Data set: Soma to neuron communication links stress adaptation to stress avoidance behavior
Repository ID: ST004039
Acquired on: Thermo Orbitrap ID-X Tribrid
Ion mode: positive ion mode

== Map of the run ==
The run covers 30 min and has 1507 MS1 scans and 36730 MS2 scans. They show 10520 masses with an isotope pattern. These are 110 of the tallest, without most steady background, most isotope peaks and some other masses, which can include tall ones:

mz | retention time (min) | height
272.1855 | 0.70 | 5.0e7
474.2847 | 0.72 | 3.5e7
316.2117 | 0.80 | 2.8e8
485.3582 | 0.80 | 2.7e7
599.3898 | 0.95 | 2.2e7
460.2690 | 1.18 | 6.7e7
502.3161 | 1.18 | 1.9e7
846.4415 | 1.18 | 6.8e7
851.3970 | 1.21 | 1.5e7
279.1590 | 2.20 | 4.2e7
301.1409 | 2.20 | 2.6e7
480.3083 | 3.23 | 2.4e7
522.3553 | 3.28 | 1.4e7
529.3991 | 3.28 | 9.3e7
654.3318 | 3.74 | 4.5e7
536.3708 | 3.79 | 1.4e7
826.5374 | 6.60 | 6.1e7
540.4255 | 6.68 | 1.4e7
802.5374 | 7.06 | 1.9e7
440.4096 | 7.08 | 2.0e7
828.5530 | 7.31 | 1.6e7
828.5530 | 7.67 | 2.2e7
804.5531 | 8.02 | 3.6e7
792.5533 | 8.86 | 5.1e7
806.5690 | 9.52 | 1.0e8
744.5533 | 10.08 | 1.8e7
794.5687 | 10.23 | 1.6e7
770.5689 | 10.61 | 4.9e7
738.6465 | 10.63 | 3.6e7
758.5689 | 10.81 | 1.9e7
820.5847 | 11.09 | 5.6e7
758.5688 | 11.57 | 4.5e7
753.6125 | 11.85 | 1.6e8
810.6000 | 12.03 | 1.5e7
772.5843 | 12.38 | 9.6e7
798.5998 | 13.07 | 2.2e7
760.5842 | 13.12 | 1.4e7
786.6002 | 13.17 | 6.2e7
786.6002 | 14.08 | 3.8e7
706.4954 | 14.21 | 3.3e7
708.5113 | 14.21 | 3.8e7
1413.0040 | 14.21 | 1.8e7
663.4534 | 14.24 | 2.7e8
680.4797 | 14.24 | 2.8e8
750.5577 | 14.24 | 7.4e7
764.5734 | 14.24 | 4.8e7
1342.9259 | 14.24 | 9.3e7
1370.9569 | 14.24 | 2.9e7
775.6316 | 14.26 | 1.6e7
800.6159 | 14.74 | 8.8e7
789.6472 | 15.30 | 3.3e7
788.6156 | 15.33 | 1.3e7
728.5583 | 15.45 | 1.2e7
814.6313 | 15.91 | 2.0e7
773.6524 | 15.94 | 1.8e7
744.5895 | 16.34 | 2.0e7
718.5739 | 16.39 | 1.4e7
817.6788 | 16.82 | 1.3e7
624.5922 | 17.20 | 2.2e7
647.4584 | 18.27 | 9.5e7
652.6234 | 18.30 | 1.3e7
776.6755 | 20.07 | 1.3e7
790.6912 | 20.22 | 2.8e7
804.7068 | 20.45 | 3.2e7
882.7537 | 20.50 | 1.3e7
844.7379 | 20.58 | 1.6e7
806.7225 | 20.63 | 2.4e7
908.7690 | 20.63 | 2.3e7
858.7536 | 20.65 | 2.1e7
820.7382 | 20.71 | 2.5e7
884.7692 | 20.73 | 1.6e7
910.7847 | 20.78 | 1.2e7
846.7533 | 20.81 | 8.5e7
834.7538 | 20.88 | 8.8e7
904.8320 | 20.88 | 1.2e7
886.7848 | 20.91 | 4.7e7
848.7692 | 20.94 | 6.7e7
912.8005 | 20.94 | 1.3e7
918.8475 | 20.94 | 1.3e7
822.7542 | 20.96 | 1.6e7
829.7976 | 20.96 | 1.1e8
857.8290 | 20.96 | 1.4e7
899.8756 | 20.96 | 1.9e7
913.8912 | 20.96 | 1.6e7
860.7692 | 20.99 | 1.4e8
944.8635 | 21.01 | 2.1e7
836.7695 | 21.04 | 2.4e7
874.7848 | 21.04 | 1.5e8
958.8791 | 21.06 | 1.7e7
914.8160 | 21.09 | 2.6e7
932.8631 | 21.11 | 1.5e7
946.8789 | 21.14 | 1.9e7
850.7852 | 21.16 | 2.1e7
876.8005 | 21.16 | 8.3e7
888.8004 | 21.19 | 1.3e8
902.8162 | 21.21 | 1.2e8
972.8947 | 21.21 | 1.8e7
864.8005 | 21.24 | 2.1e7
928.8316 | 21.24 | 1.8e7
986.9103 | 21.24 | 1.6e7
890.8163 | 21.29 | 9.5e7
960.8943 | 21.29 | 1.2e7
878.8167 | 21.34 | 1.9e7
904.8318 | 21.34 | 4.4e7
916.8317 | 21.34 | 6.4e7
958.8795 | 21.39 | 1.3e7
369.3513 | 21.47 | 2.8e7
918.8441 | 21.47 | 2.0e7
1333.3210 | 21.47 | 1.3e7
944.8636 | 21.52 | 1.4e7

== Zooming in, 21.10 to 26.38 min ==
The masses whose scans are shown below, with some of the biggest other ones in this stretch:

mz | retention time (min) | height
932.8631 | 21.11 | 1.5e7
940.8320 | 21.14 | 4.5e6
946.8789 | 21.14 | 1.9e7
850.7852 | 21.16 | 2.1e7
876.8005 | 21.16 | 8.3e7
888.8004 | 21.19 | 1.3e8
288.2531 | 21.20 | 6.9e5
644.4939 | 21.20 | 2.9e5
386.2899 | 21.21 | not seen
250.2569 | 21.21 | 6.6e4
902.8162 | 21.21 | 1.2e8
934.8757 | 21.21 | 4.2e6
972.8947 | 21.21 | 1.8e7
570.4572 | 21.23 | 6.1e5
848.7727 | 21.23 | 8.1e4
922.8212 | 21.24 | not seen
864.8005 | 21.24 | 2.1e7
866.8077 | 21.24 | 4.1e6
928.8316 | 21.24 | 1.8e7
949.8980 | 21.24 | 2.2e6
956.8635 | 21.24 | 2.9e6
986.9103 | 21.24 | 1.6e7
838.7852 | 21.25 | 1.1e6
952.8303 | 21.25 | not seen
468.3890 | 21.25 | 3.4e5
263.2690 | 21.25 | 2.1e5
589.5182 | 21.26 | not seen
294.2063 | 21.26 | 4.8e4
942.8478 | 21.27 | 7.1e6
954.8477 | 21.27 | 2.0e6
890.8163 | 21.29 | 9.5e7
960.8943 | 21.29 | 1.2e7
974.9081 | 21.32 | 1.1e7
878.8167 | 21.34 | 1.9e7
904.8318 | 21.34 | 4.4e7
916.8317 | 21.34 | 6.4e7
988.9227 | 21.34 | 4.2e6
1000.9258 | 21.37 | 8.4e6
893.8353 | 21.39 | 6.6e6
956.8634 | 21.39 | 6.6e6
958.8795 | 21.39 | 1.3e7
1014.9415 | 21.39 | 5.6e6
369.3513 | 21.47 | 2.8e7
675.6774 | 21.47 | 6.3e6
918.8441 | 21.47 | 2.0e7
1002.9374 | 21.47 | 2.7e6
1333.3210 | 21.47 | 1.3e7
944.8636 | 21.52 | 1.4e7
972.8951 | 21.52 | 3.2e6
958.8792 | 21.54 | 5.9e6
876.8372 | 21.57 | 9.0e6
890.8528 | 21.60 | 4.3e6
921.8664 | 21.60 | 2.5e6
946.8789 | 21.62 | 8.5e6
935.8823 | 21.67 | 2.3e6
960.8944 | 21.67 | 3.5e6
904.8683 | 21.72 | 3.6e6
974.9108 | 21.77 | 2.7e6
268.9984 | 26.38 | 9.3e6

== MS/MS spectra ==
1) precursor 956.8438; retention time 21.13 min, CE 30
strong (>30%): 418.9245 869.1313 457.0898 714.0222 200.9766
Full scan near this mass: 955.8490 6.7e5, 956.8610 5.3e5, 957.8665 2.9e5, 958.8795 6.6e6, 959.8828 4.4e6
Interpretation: Best ion formula, uncertain: C61H112NO6+. The selected precursor is its M+2 isotope peak.

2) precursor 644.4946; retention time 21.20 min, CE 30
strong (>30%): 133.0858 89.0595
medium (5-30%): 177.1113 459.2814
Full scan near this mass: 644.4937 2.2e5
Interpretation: Ion C32H70NO11+, likely [M+NH4]+ of C32H66O11; structure open.
Chance of each structure for C32H66O11 [M+NH4]+:
CCCCCCCCCCCCOCCOCCOCCOCCOCCOCCOCCOCCOCCOCCO, p=0.37
CC(C)CC(C)CC(CC(C)C)OCCOCCOCCOCCOCCOCCOCCOCCOCCOCCO, p=0.06
CCCCCCCCCCC(C)OCCOCCOCCOCCOCCOCCOCCOCCOCCOCCO (in silico), p=0.04
none of these, p=0.53
Peak assignments:
89.0595: C4H9O2+
133.0858: C6H13O3+
177.1113: C8H17O4+

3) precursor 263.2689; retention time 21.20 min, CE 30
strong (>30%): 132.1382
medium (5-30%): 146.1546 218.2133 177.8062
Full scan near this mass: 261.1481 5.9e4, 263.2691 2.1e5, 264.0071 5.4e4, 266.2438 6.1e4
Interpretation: Best ion formula, uncertain: C14H35N2O2+. A better scan would help confirm this.
Peak assignments:
132.1382: C7H18NO+
146.1546: C8H20NO+

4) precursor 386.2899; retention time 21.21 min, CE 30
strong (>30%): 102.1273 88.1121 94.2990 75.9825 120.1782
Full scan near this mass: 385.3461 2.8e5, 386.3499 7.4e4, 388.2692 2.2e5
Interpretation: Best ion formula, uncertain: C21H40NO5+.
Chance of each structure for C21H36O5 [M+NH4]+:
Carboprost, CCCCCC(C)(O)C=CC1C(O)CC(O)C1CC=CCCCC(=O)O, p=0.26
none of these, p=0.74
Peak assignments:
88.1121: C5H14N+
102.1273: C6H16N+

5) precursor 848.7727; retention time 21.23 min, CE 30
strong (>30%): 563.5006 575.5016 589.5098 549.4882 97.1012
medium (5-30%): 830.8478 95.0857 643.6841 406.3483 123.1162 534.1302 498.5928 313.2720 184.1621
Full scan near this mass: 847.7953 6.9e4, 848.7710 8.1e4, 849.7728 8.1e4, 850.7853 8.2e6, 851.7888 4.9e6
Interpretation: [M+NH4]+ of TG 50:2, C53H98O6 (rule-based lipid annotation). Sum composition; the individual chains are not resolved.
Peak assignments:
95.0857: C7H11+
97.1012: C7H13+
123.1162: C9H15+
549.4882: C35H65O4+
575.5016: C37H67O4+

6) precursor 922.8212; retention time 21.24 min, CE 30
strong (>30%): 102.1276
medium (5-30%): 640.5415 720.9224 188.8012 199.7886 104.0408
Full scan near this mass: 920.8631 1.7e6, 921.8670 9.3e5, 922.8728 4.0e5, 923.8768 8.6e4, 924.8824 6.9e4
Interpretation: Composition C60H108NO5+; not identified further. This ion alone may not settle the call.
Peak assignments:
102.1276: C6H16N+
640.5415: C42H72O4+•

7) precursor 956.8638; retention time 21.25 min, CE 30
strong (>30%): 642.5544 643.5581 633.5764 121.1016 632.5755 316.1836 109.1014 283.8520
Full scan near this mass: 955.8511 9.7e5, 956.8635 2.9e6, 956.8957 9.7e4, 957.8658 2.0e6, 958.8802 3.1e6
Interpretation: Composition C61H114NO6+; not identified further.

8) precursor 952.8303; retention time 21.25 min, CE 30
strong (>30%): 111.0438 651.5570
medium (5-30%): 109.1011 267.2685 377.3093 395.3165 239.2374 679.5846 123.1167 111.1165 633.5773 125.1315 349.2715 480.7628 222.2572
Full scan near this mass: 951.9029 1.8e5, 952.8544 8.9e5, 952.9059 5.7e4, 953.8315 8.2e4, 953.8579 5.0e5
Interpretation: Best ion formula, uncertain: C61H110NO6+. A better scan would help confirm this.
Peak assignments:
109.1011: C8H13+
111.0438: C6H7O2+
111.1165: C8H15+
123.1167: C9H15+
125.1315: C9H17+
239.2374: C16H31O+
267.2685: C18H35O+
395.3165: C27H41NO+•
651.5570: C43H73NO3+•
679.5846: C42H79O6+

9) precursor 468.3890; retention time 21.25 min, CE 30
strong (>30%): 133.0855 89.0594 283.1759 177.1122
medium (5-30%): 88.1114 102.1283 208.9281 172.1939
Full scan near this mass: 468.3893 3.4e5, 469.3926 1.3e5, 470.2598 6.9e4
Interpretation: Best ion formula, uncertain: C24H54NO7+. Class: Organooxygen compounds.

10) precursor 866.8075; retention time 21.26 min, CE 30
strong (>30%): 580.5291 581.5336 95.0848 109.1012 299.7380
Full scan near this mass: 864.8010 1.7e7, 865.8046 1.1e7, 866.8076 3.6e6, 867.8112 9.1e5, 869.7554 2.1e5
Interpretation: Composition C54H106NO6+; not identified further. Class: Glycerolipids. The selected precursor is its M+2 isotope peak.

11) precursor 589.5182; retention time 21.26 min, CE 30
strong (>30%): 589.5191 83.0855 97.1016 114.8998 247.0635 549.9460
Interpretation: Best ion formula, uncertain: C38H69O4+.

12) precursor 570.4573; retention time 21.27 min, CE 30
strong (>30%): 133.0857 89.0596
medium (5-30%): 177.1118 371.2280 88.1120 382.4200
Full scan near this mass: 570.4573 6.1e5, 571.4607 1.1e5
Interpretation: Ion C29H64NO9+, likely [M+NH4]+ of C29H60O9; structure open. Class: Organooxygen compounds.
Chance of each structure for C29H60O9 [M+NH4]+:
CCCCCCCCCCCC(C)OCCOCCOCCOCCOCCOCCOCCOCCO, p=0.26
CCCCCCCCCCCCCOCCOCCOCCOCCOCCOCCOCCOCCO, p=0.14
CCCCCCCCCCC(CC)OCCOCCOCCOCCOCCOCCOCCOCCO (in silico), p=0.04
CCCCCCC(CCCCCC)OCCOCCOCCOCCOCCOCCOCCOCCO (in silico), p=0.03
none of these, p=0.53
Peak assignments:
89.0596: C4H9O2+
133.0857: C6H13O3+
177.1118: C8H17O4+

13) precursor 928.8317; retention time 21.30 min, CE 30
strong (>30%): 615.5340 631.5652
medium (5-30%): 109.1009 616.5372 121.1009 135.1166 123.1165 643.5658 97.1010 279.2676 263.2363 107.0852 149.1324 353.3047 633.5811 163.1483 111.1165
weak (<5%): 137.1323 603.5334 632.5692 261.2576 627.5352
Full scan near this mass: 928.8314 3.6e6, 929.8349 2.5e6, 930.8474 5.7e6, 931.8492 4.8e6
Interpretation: Level 3: TG 56:4 | C59H106O6 | [M+NH4]+. Sum composition; the individual chains are not resolved.
Peak assignments:
97.1010: C7H13+
107.0852: C8H11+
109.1009: C8H13+
111.1165: C8H15+
121.1009: C9H13+
123.1165: C9H15+
135.1166: C10H15+
137.1323: C10H17+
149.1324: C11H17+
163.1483: C12H19+
263.2363: C18H31O+
279.2676: C19H35O+
353.3047: C22H41O3+
603.5334: C39H71O4+
615.5340: C40H71O4+
631.5652: C41H75O4+
633.5811: C41H77O4+
643.5658: C42H75O4+

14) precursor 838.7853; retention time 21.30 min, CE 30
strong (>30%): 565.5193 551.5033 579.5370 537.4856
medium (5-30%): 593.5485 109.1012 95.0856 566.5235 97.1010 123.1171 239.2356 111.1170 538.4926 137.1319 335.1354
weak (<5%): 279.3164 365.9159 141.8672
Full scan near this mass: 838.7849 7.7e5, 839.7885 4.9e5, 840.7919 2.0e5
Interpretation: triacylglycerol; TG 49:0; C52H100O6; [M+NH4]+.
Peak assignments:
95.0856: C7H11+
97.1010: C7H13+
109.1012: C8H13+
111.1170: C8H15+
123.1171: C9H15+
137.1319: C10H17+
239.2356: C16H31O+
537.4856: C34H65O4+
551.5033: C35H67O4+
565.5193: C36H69O4+
593.5485: C38H73O4+

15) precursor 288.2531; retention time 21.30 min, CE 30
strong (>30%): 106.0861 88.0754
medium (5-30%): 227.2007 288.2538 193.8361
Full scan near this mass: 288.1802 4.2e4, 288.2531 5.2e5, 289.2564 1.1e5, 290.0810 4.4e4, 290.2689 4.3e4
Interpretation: [M+H]+ of C16H33NO3: Lauryl diethanolamide, CCCCCCCCCCCC(=O)N(CCO)CCO, or an isomer much like it. Class: Fatty Acyls.
Chance of each structure for C16H33NO3 [M+H]+:
Lauryl diethanolamide, CCCCCCCCCCCC(=O)N(CCO)CCO, p=0.16
none of these, p=0.84
Peak assignments:
88.0754: C4H10NO+
106.0861: C4H12NO2+
227.2007: C14H27O2+ loss of C2H7NO
288.2538: precursor

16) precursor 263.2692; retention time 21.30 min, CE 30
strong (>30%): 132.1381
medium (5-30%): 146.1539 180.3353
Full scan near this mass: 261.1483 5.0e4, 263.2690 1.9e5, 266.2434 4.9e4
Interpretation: Best ion formula, uncertain: C14H35N2O2+. A better scan would help confirm this.
Peak assignments:
132.1381: C7H18NO+
146.1539: C8H20NO+

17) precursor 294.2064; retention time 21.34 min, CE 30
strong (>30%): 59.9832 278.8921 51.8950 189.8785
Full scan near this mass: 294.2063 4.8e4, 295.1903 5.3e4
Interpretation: Composition C17H28NO3+; not identified further. A better scan would help confirm this. Some main peaks are unassigned, so the spectrum may be mixed.

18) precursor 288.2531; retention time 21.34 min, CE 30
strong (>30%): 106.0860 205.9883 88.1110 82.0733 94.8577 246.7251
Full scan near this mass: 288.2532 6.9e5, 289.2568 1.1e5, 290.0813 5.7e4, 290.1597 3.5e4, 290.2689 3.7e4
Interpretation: Composition C16H34NO3+; not identified further. Some main peaks are unassigned, so the spectrum may be mixed.

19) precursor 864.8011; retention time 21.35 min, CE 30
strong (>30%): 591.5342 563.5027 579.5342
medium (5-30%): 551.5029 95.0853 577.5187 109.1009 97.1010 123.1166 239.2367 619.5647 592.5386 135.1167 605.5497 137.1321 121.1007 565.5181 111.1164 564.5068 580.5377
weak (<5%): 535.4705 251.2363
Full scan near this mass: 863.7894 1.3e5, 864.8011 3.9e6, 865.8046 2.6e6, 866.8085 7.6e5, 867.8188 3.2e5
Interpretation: [M+NH4]+ of TG 51:1, C54H102O6 (rule-based lipid annotation). Only the total of carbons and double bonds is known.
Peak assignments:
95.0853: C7H11+
97.1010: C7H13+
109.1009: C8H13+
111.1164: C8H15+
121.1007: C9H13+
123.1166: C9H15+
135.1167: C10H15+
137.1321: C10H17+
239.2367: C16H31O+
251.2363: C17H31O+
535.4705: C34H63O4+
551.5029: C35H67O4+
563.5027: C36H67O4+
565.5181: C36H69O4+
577.5187: C37H69O4+
579.5342: C37H71O4+
591.5342: C38H71O4+
605.5497: C39H73O4+
619.5647: C40H75O4+

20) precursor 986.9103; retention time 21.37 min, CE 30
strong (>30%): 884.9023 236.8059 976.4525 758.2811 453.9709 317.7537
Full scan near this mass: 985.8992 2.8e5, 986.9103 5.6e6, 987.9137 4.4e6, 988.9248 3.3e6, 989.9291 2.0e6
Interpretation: Best ion formula, uncertain: C63H120NO6+. Some main peaks are unassigned, so the spectrum may be mixed.

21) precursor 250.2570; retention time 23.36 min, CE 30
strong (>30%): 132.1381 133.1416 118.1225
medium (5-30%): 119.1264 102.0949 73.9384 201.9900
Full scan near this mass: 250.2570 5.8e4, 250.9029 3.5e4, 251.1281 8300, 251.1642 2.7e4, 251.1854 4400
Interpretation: No formula scored well. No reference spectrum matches.

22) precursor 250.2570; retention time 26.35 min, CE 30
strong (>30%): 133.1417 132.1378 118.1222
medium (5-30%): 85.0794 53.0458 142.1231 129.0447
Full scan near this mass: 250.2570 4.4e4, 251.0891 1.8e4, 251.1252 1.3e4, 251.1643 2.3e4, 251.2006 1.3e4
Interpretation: No formula scored well. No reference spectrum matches.

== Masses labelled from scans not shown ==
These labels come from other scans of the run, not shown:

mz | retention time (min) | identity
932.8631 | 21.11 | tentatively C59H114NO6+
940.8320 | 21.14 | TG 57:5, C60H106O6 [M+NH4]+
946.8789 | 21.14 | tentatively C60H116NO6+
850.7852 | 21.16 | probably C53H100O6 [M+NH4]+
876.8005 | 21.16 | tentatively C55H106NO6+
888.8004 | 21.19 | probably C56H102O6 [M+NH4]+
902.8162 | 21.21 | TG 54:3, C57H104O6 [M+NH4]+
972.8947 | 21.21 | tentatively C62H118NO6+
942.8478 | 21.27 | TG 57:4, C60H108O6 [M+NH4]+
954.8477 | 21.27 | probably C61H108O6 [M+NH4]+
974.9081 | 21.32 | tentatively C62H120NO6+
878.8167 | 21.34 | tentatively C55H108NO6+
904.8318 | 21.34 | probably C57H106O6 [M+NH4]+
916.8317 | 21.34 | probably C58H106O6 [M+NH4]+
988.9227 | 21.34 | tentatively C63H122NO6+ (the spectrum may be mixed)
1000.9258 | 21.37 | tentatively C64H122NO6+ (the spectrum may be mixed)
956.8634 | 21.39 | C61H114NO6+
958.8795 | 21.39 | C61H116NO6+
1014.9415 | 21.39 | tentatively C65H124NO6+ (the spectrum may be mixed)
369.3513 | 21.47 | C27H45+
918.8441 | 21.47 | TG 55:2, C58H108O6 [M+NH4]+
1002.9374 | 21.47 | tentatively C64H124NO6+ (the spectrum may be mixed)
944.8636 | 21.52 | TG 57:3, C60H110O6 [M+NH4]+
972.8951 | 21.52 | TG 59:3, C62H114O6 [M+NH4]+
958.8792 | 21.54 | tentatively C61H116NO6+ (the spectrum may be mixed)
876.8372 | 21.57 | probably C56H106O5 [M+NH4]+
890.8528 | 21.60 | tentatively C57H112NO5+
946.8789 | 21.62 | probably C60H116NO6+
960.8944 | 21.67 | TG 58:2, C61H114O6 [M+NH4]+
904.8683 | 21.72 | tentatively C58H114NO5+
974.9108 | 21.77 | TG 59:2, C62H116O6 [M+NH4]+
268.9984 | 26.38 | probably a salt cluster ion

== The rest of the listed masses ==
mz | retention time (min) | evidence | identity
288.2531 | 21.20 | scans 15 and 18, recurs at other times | Lauryl diethanolamide or an isomer, C16H33NO3 [M+H]+, usually a lab contaminant (perhaps background, or a peak's tail)
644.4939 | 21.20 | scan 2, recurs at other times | probably C32H66O11 [M+NH4]+ (perhaps background, or a peak's tail)
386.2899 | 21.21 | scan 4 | tentatively C21H40NO5+ (not in the survey scan, so doubtful)
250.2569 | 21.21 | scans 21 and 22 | unknown
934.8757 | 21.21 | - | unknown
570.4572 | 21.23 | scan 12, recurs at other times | probably C29H60O9 [M+NH4]+ (perhaps background, or a peak's tail)
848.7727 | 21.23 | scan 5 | TG 50:2, C53H98O6 [M+NH4]+
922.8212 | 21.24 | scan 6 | probably C60H108NO5+ (not in the survey scan, so doubtful)
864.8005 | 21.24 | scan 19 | TG 51:1, C54H102O6 [M+NH4]+
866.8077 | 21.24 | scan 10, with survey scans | probably an isotope peak of 864.8005
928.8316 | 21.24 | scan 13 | TG 56:4, C59H106O6 [M+NH4]+
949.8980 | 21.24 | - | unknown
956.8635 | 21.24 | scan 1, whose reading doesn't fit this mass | unknown
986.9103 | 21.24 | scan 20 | tentatively C63H120NO6+ (the spectrum may be mixed)
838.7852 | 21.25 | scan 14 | TG 49:0, C52H100O6 [M+NH4]+
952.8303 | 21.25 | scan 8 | tentatively C61H110NO6+ (not in the survey scan, so doubtful)
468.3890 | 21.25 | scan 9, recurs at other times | tentatively C24H54NO7+ (perhaps background, or a peak's tail)
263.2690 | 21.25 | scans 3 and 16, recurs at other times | tentatively C14H35N2O2+ (perhaps background, or a peak's tail)
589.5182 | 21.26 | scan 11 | tentatively C38H69O4+ (not in the survey scan, so doubtful)
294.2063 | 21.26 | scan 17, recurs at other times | probably C17H28NO3+ (the spectrum may be mixed) (perhaps background, or a peak's tail)
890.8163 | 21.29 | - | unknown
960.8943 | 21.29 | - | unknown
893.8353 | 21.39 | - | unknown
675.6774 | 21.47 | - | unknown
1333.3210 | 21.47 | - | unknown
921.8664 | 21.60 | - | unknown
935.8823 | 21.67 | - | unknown